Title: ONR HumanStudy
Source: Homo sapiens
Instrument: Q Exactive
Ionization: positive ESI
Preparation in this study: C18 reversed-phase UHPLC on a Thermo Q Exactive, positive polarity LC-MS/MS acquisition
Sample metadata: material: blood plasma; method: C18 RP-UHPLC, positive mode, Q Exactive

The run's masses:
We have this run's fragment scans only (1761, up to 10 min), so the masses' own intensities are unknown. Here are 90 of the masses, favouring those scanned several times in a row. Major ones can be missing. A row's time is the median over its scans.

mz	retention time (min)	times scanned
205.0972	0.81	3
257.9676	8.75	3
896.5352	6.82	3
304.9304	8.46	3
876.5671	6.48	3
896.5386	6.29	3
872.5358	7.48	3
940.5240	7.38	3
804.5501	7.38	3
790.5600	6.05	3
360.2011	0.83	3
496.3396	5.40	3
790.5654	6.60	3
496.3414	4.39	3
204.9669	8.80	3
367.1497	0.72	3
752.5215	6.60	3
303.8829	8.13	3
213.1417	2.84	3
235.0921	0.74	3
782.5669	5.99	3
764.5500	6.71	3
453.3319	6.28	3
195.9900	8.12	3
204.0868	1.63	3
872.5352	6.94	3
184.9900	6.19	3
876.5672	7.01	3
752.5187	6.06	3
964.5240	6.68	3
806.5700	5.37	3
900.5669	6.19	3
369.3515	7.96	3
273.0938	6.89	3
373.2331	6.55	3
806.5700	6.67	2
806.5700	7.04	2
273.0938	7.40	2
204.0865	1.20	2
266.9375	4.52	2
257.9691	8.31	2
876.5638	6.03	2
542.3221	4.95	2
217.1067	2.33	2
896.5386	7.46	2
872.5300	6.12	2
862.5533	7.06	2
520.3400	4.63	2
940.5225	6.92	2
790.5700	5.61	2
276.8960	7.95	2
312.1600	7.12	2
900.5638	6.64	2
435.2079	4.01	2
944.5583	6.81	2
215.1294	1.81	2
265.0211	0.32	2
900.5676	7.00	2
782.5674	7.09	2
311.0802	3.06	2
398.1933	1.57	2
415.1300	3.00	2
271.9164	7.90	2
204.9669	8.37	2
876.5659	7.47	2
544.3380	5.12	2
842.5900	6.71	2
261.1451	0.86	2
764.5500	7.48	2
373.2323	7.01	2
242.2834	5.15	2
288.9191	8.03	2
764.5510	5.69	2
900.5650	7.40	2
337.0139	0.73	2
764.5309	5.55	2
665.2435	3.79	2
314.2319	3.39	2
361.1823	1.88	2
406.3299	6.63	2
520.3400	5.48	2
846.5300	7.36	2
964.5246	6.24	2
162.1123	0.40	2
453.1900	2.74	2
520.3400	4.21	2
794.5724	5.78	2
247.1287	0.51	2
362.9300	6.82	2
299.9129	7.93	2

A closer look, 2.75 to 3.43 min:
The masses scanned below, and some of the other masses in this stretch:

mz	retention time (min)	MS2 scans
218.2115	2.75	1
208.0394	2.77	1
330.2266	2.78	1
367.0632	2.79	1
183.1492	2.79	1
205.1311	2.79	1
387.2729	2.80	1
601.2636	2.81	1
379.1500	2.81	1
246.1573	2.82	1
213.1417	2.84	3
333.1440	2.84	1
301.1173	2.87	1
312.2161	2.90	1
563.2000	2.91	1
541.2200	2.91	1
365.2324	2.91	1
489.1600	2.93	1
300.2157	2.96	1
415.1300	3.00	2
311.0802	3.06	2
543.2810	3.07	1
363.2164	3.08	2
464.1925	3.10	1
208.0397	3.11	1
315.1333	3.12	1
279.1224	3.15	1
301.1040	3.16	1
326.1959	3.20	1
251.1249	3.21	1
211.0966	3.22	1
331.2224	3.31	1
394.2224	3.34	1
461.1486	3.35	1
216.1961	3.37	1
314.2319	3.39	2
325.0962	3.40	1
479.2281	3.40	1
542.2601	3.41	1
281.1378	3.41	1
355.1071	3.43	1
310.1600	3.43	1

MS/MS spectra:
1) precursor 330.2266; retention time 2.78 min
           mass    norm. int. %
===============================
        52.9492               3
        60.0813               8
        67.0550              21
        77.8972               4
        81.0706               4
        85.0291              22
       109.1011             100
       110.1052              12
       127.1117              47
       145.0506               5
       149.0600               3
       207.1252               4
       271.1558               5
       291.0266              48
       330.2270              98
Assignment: Ion formula C17H32NO5+; adduct and structure open. (p = 1.00).
Fragment ions: 330.2270 precursor; 127.1117 C8H15O+; 109.1011 C8H13+; 85.0291 C4H5O2+; 67.0550 C5H7+; 60.0813 C3H10N+

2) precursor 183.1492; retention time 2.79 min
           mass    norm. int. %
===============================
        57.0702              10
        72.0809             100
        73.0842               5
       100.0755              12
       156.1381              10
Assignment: Ion formula C10H19N2O+; adduct and structure open. (p = 1.00).
Fragment ions: 156.1381 C9H18NO+ (loss of HCN); 100.0755 C5H10NO+ (loss of C5H9N); 72.0809 C4H10N+; 57.0702 C4H9+

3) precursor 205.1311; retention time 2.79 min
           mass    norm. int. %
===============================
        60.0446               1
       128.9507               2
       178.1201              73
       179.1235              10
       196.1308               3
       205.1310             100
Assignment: Ion formula C10H18N2NaO+; adduct and structure open. (p = 0.94).
Fragment ions: 205.1310 precursor; 178.1201 C9H17NNaO+ (loss of HCN)

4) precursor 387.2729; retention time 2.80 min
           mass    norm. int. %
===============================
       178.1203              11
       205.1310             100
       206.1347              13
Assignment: Ion formula C20H36N4NaO2+; adduct and structure open. (p = 0.98).
Fragment ions: 205.1310 C10H18N2NaO+; 178.1203 C9H17NNaO+

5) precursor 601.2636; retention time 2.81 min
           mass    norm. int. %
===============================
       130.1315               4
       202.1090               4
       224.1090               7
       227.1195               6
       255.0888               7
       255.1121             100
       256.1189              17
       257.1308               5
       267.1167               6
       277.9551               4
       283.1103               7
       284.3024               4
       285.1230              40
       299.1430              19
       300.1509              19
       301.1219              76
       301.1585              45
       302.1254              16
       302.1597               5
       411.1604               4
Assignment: Likely formula C33H36N4O7 ([M+H]+, ion C33H37N4O7+). (p = 0.97). Likely class: Tetrapyrroles and derivatives.
Fragment ions: 411.1604 C27H23O4+; 301.1585 C22H21O+; 301.1219 C21H17O2+; 299.1430 C22H19O+; 285.1230 C16H17N2O3+; 267.1167 C21H15+; 257.1308 C20H17+; 256.1189 C12H18NO5+; 255.1121 C15H15N2O2+

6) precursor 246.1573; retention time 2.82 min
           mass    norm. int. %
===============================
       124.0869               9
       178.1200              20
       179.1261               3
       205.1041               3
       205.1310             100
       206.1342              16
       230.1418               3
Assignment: Ion formula C12H21N3NaO+; adduct and structure open. Another ion of the same compound would help confirm this. (p = 0.92).
Fragment ions: 205.1310 C10H18N2NaO+ (loss of C2H3N); 178.1200 C9H17NNaO+ (loss of C3H4N2); 124.0869 C6H10N3+

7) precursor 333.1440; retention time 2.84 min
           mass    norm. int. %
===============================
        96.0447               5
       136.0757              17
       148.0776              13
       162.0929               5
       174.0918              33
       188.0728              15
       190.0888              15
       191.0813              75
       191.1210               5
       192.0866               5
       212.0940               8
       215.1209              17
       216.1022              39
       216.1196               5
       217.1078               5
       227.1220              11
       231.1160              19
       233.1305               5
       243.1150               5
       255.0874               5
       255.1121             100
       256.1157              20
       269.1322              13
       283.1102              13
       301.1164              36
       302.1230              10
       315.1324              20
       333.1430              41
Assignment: Likely formula C17H20N2O5 ([M+H]+, ion C17H21N2O5+). (p = 0.95).
Fragment ions: 333.1430 precursor; 315.1324 C17H19N2O4+ (loss of H2O); 301.1164 C16H17N2O4+ (loss of CH4O); 255.1121 C15H15N2O2+ (loss of C2H6O3); 216.1022 C13H14NO2+; 191.0813 C10H11N2O2+; 174.0918 C11H12NO+; 136.0757 C8H10NO+; 96.0447 C5H6NO+

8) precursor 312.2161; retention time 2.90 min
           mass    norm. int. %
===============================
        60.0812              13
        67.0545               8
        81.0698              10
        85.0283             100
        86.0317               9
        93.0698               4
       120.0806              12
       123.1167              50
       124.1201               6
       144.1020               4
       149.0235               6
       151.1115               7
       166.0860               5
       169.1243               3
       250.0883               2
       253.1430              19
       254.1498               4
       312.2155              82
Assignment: CAR 10:2, C17H29NO4, [M+H]+; acylcarnitine by its class-specific fragments. The chain is known only by its carbons and double bonds.
Fragment ions: 312.2155 precursor; 253.1430 C14H21O4+ (loss of C3H9N); 166.0860 C9H12NO2+; 151.1115 C10H15O+; 149.0235 C8H5O3+; 144.1020 C7H14NO2+; 123.1167 C9H15+; 120.0806 C8H10N+; 93.0698 C7H9+; 85.0283 C4H5O2+; 81.0698 C6H9+; 67.0545 C5H7+; 60.0812 C3H10N+

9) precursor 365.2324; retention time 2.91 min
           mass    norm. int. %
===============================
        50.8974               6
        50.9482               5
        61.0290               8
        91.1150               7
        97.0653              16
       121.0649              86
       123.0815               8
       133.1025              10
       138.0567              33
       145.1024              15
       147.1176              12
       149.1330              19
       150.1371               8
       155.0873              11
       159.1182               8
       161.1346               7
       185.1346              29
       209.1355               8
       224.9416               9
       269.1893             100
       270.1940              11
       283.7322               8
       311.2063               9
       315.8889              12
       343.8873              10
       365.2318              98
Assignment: Tentatively 20alpha-Dihydrocortisol, CC12CCC(=O)C=C1CCC1C2C(O)CC2(C)C1CCC2(O)C(O)CO or a related isomer (C21H32O5, [M+H]+). (p = 0.50). Likely class: Steroids and steroid derivatives.
Chance of each structure for C21H32O5 [M+H]+: 20alpha-Dihydrocortisol, CC12CCC(=O)C=C1CCC1C2C(O)CC2(C)C1CCC2(O)C(O)CO: 42%; CC12C=CC(=O)CC1CCC1C2C(O)CC2(C)C1CCC2(O)C(O)CO: 6%; not listed: 52%
Fragment ions: 365.2318 precursor; 269.1893 C19H25O+; 149.1330 C11H17+; 147.1176 C11H15+; 121.0649 C8H9O+; 97.0653 C6H9O+; 61.0290 C2H5O2+

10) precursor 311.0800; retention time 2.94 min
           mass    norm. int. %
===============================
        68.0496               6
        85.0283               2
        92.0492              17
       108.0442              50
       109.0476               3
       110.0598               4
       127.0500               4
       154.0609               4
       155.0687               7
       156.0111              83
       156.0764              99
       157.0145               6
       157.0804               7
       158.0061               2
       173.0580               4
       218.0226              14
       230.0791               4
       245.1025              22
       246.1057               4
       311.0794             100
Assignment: C12H14N4O4S, seen as [M+H]+. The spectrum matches Sulfadimethoxine, c1cc(N)ccc1S(=O)(=O)Nc1cc(OC)nc(OC)n1 (MSI level 2). Could also be Sulfadoxine (COc1ncnc(NS(=O)(=O)c2ccc(N)cc2)c1OC). Class: Benzenoids > Benzene and substituted derivatives.
Fragment ions: 311.0794 precursor; 245.1025 C12H13N4O2+ (loss of H2O2S); 218.0226 C6H8N3O4S+ (loss of C6H7N); 156.0764 C6H10N3O2+; 156.0111 C6H6NO2S+; 154.0609 C6H8N3O2+; 127.0500 C5H7N2O2+; 110.0598 C6H8NO+; 108.0442 C6H6NO+; 92.0492 C6H6N+

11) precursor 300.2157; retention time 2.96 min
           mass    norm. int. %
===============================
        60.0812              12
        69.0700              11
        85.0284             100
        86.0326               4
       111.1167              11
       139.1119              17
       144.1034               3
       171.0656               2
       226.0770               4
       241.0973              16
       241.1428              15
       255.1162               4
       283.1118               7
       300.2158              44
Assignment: Lipid: CAR 9:1 (C16H29NO4, [M+H]+). Double-bond position and branching are not determined.
Fragment ions: 300.2158 precursor; 241.1428 C13H21O4+ (loss of C3H9N); 139.1119 C9H15O+; 111.1167 C8H15+; 85.0284 C4H5O2+; 69.0700 C5H9+; 60.0812 C3H10N+

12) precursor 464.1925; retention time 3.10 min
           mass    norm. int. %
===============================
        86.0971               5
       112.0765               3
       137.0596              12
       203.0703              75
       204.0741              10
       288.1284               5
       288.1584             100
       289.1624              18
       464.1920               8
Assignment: Likely formula C23H29NO9 ([M+H]+, ion C23H30NO9+). (p = 0.97).
Chance of each structure for C23H29NO9 [M+H]+: COc1cc(C=CC=CC(=O)N2CCCCC2)ccc1OC1OC(C(=O)O)C(O)C(O)C1O (in silico): 21%; COc1ccc(C=CC=CC(=O)N2CCCCC2)cc1OC1OC(C(=O)O)C(O)C(O)C1O (in silico): 3%; not listed: 76%
Fragment ions: 464.1920 precursor; 288.1584 C17H22NO3+; 288.1284 C9H22NO9+; 203.0703 C12H11O3+; 137.0596 C8H9O2+; 86.0971 C5H12N+

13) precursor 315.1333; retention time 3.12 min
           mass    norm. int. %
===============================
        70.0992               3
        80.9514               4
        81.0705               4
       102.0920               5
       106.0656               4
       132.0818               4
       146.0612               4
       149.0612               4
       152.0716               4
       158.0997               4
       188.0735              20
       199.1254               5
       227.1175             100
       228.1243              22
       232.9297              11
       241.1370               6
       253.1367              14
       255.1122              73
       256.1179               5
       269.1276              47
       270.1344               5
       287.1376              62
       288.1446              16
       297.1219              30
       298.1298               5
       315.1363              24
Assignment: Likely formula C17H18N2O4 ([M+H]+, ion C17H19N2O4+). (p = 0.80).
Chance of each structure for C17H18N2O4 [M+H]+: C=CC1=C(C)C(=O)NC1=Cc1[nH]c(C=O)c(CCC(=O)O)c1C: 27%; C=CC1=C(C)C(=Cc2[nH]c(C=O)c(CCC(=O)O)c2C)NC1=O: 6%; not listed: 67%
Fragment ions: 315.1363 precursor; 297.1219 C17H17N2O3+ (loss of H2O); 287.1376 C16H19N2O3+ (loss of CO); 269.1276 C16H17N2O2+ (loss of CH2O2); 255.1122 C15H15N2O2+ (loss of C2H4O2); 227.1175 C14H15N2O+ (loss of C3H4O3); 106.0656 C7H8N+; 102.0920 C5H12NO+

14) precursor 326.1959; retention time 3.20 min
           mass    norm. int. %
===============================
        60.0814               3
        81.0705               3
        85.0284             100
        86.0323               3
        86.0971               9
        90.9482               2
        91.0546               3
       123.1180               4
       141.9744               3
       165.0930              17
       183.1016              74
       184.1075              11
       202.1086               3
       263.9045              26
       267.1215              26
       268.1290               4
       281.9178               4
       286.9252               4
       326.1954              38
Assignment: Lipid: CAR 10:3;O (C17H27NO5, [M+H]+).
Fragment ions: 326.1954 precursor; 267.1215 C14H19O5+ (loss of C3H9N); 183.1016 C10H15O3+; 86.0971 C5H12N+; 85.0284 C4H5O2+

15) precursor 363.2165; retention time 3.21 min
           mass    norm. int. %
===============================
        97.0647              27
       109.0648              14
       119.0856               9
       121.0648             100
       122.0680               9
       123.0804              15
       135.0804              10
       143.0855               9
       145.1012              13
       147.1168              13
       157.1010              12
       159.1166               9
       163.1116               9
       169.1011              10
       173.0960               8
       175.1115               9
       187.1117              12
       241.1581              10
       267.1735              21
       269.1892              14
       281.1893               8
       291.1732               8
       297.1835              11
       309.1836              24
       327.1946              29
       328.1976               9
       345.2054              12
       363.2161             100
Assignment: [M+H]+ of Hydrocortisone (C21H30O5); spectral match. OC1(C(=O)CO)CCC2C3CCC4=CC(=O)CCC4(C)C3C(O)CC21C. Compound class: Lipids and lipid-like molecules > Steroids and steroid derivatives.
Fragment ions: 363.2161 precursor; 345.2054 C21H29O4+ (loss of H2O); 327.1946 C21H27O3+ (loss of 2 H2O); 309.1836 C21H25O2+ (loss of 3 H2O); 297.1835 C20H25O2+; 291.1732 C21H23O+; 281.1893 C20H25O+; 269.1892 C19H25O+ (loss of C2H6O4); 267.1735 C19H23O+; 241.1581 C17H21O+; 187.1117 C13H15O+; 175.1115 C12H15O+; 173.0960 C12H13O+; 169.1011 C13H13+; 163.1116 C11H15O+; 159.1166 C12H15+; 157.1010 C12H13+; 147.1168 C11H15+; 145.1012 C11H13+; 143.0855 C11H11+; 135.0804 C9H11O+; 123.0804 C8H11O+; 121.0648 C8H9O+; 119.0856 C9H11+; 109.0648 C7H9O+; 97.0647 C6H9O+

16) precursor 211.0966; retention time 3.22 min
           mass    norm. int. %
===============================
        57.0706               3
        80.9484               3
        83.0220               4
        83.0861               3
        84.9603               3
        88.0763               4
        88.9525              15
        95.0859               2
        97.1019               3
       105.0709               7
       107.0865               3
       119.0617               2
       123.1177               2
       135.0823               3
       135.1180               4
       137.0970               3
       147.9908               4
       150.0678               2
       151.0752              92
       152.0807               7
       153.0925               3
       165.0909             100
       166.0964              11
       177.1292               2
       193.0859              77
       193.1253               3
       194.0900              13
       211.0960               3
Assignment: Likely formula C11H14O4 ([M+H]+, ion C11H15O4+). (p = 0.99). Likely class: Phenylpropanoic acids.
Chance of each structure for C11H14O4 [M+H]+: 3-(3,5-dimethoxyphenyl)propanoic acid, COc1cc(CCC(=O)O)cc(OC)c1: 41%; not listed: 59%
Fragment ions: 211.0960 precursor; 193.0859 C11H13O3+ (loss of H2O); 165.0909 C10H13O2+ (loss of CH2O2); 151.0752 C9H11O2+ (loss of C2H4O2)

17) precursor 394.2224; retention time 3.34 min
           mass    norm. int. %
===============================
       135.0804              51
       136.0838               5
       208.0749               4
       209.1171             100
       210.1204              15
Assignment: C21H28O6, [M+NH4]+: Bisphenol A bis(2,3-dihydroxypropyl) ether or an isomer (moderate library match). CC(C)(c1ccc(OCC(O)CO)cc1)c1ccc(OCC(O)CO)cc1.
Fragment ions: 209.1171 C12H17O3+; 135.0804 C9H11O+

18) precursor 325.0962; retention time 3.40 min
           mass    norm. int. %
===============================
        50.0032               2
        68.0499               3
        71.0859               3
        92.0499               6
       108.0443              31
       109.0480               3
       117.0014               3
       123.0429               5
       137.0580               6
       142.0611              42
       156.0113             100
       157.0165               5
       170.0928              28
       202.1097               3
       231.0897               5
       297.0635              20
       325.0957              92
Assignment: Likely formula C13H16N4O4S ([M+H]+, ion C13H17N4O4S+). (p = 0.99). Likely class: Benzene and substituted derivatives.
Chance of each structure for C13H16N4O4S [M+H]+: CCOc1nc(NS(=O)(=O)c2ccc(N)cc2)cc(OC)n1 (in silico): 9%; CCOc1cc(NS(=O)(=O)c2ccc(N)cc2)nc(OC)n1 (in silico): 5%; CCOc1cc(OC)nc(NS(=O)(=O)c2ccc(N)cc2)n1 (in silico): 3%; not listed: 83%
Fragment ions: 325.0957 precursor; 297.0635 C11H13N4O4S+ (loss of C2H4); 170.0928 C7H12N3O2+; 156.0113 C6H6NO2S+; 142.0611 C5H8N3O2+; 108.0443 C6H6NO+; 92.0499 C6H6N+

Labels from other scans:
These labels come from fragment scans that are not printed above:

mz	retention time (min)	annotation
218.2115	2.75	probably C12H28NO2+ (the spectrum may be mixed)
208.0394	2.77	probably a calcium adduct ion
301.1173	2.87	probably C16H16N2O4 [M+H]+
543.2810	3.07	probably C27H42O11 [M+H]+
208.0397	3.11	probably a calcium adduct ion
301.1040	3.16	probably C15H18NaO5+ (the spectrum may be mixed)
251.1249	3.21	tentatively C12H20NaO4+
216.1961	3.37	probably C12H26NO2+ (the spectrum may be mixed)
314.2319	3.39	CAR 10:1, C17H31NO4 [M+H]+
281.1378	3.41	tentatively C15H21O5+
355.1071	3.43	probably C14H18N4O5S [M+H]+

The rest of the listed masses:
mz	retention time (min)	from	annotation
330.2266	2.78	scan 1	C17H32NO5+
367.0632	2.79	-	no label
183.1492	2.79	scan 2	C10H19N2O+
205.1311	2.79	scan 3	C10H18N2NaO+
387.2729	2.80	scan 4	C20H36N4NaO2+
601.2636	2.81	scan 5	probably C33H36N4O7 [M+H]+
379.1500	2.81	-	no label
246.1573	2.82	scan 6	probably C12H21N3NaO+
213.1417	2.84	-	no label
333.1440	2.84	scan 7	probably C17H20N2O5 [M+H]+
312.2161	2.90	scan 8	CAR 10:2, C17H29NO4 [M+H]+
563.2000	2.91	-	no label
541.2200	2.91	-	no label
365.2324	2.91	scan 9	tentatively 20alpha-Dihydrocortisol or an isomer, C21H32O5 [M+H]+
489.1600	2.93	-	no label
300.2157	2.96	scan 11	CAR 9:1, C16H29NO4 [M+H]+
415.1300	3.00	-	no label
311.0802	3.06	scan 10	putatively Sulfadimethoxine or an isomer, C12H14N4O4S [M+H]+, often an added standard
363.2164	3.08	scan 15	putatively Hydrocortisone, C21H30O5 [M+H]+
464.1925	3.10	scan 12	probably C23H29NO9 [M+H]+
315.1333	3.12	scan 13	probably C17H18N2O4 [M+H]+
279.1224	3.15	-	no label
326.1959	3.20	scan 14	CAR 10:3;O, C17H27NO5 [M+H]+
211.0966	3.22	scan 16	probably C11H14O4 [M+H]+
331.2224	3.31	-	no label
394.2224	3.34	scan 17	tentatively Bisphenol A bis(2,3-dihydroxypropyl) ether or an isomer, C21H28O6 [M+NH4]+, usually a lab contaminant
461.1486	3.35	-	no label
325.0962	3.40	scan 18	probably C13H16N4O4S [M+H]+
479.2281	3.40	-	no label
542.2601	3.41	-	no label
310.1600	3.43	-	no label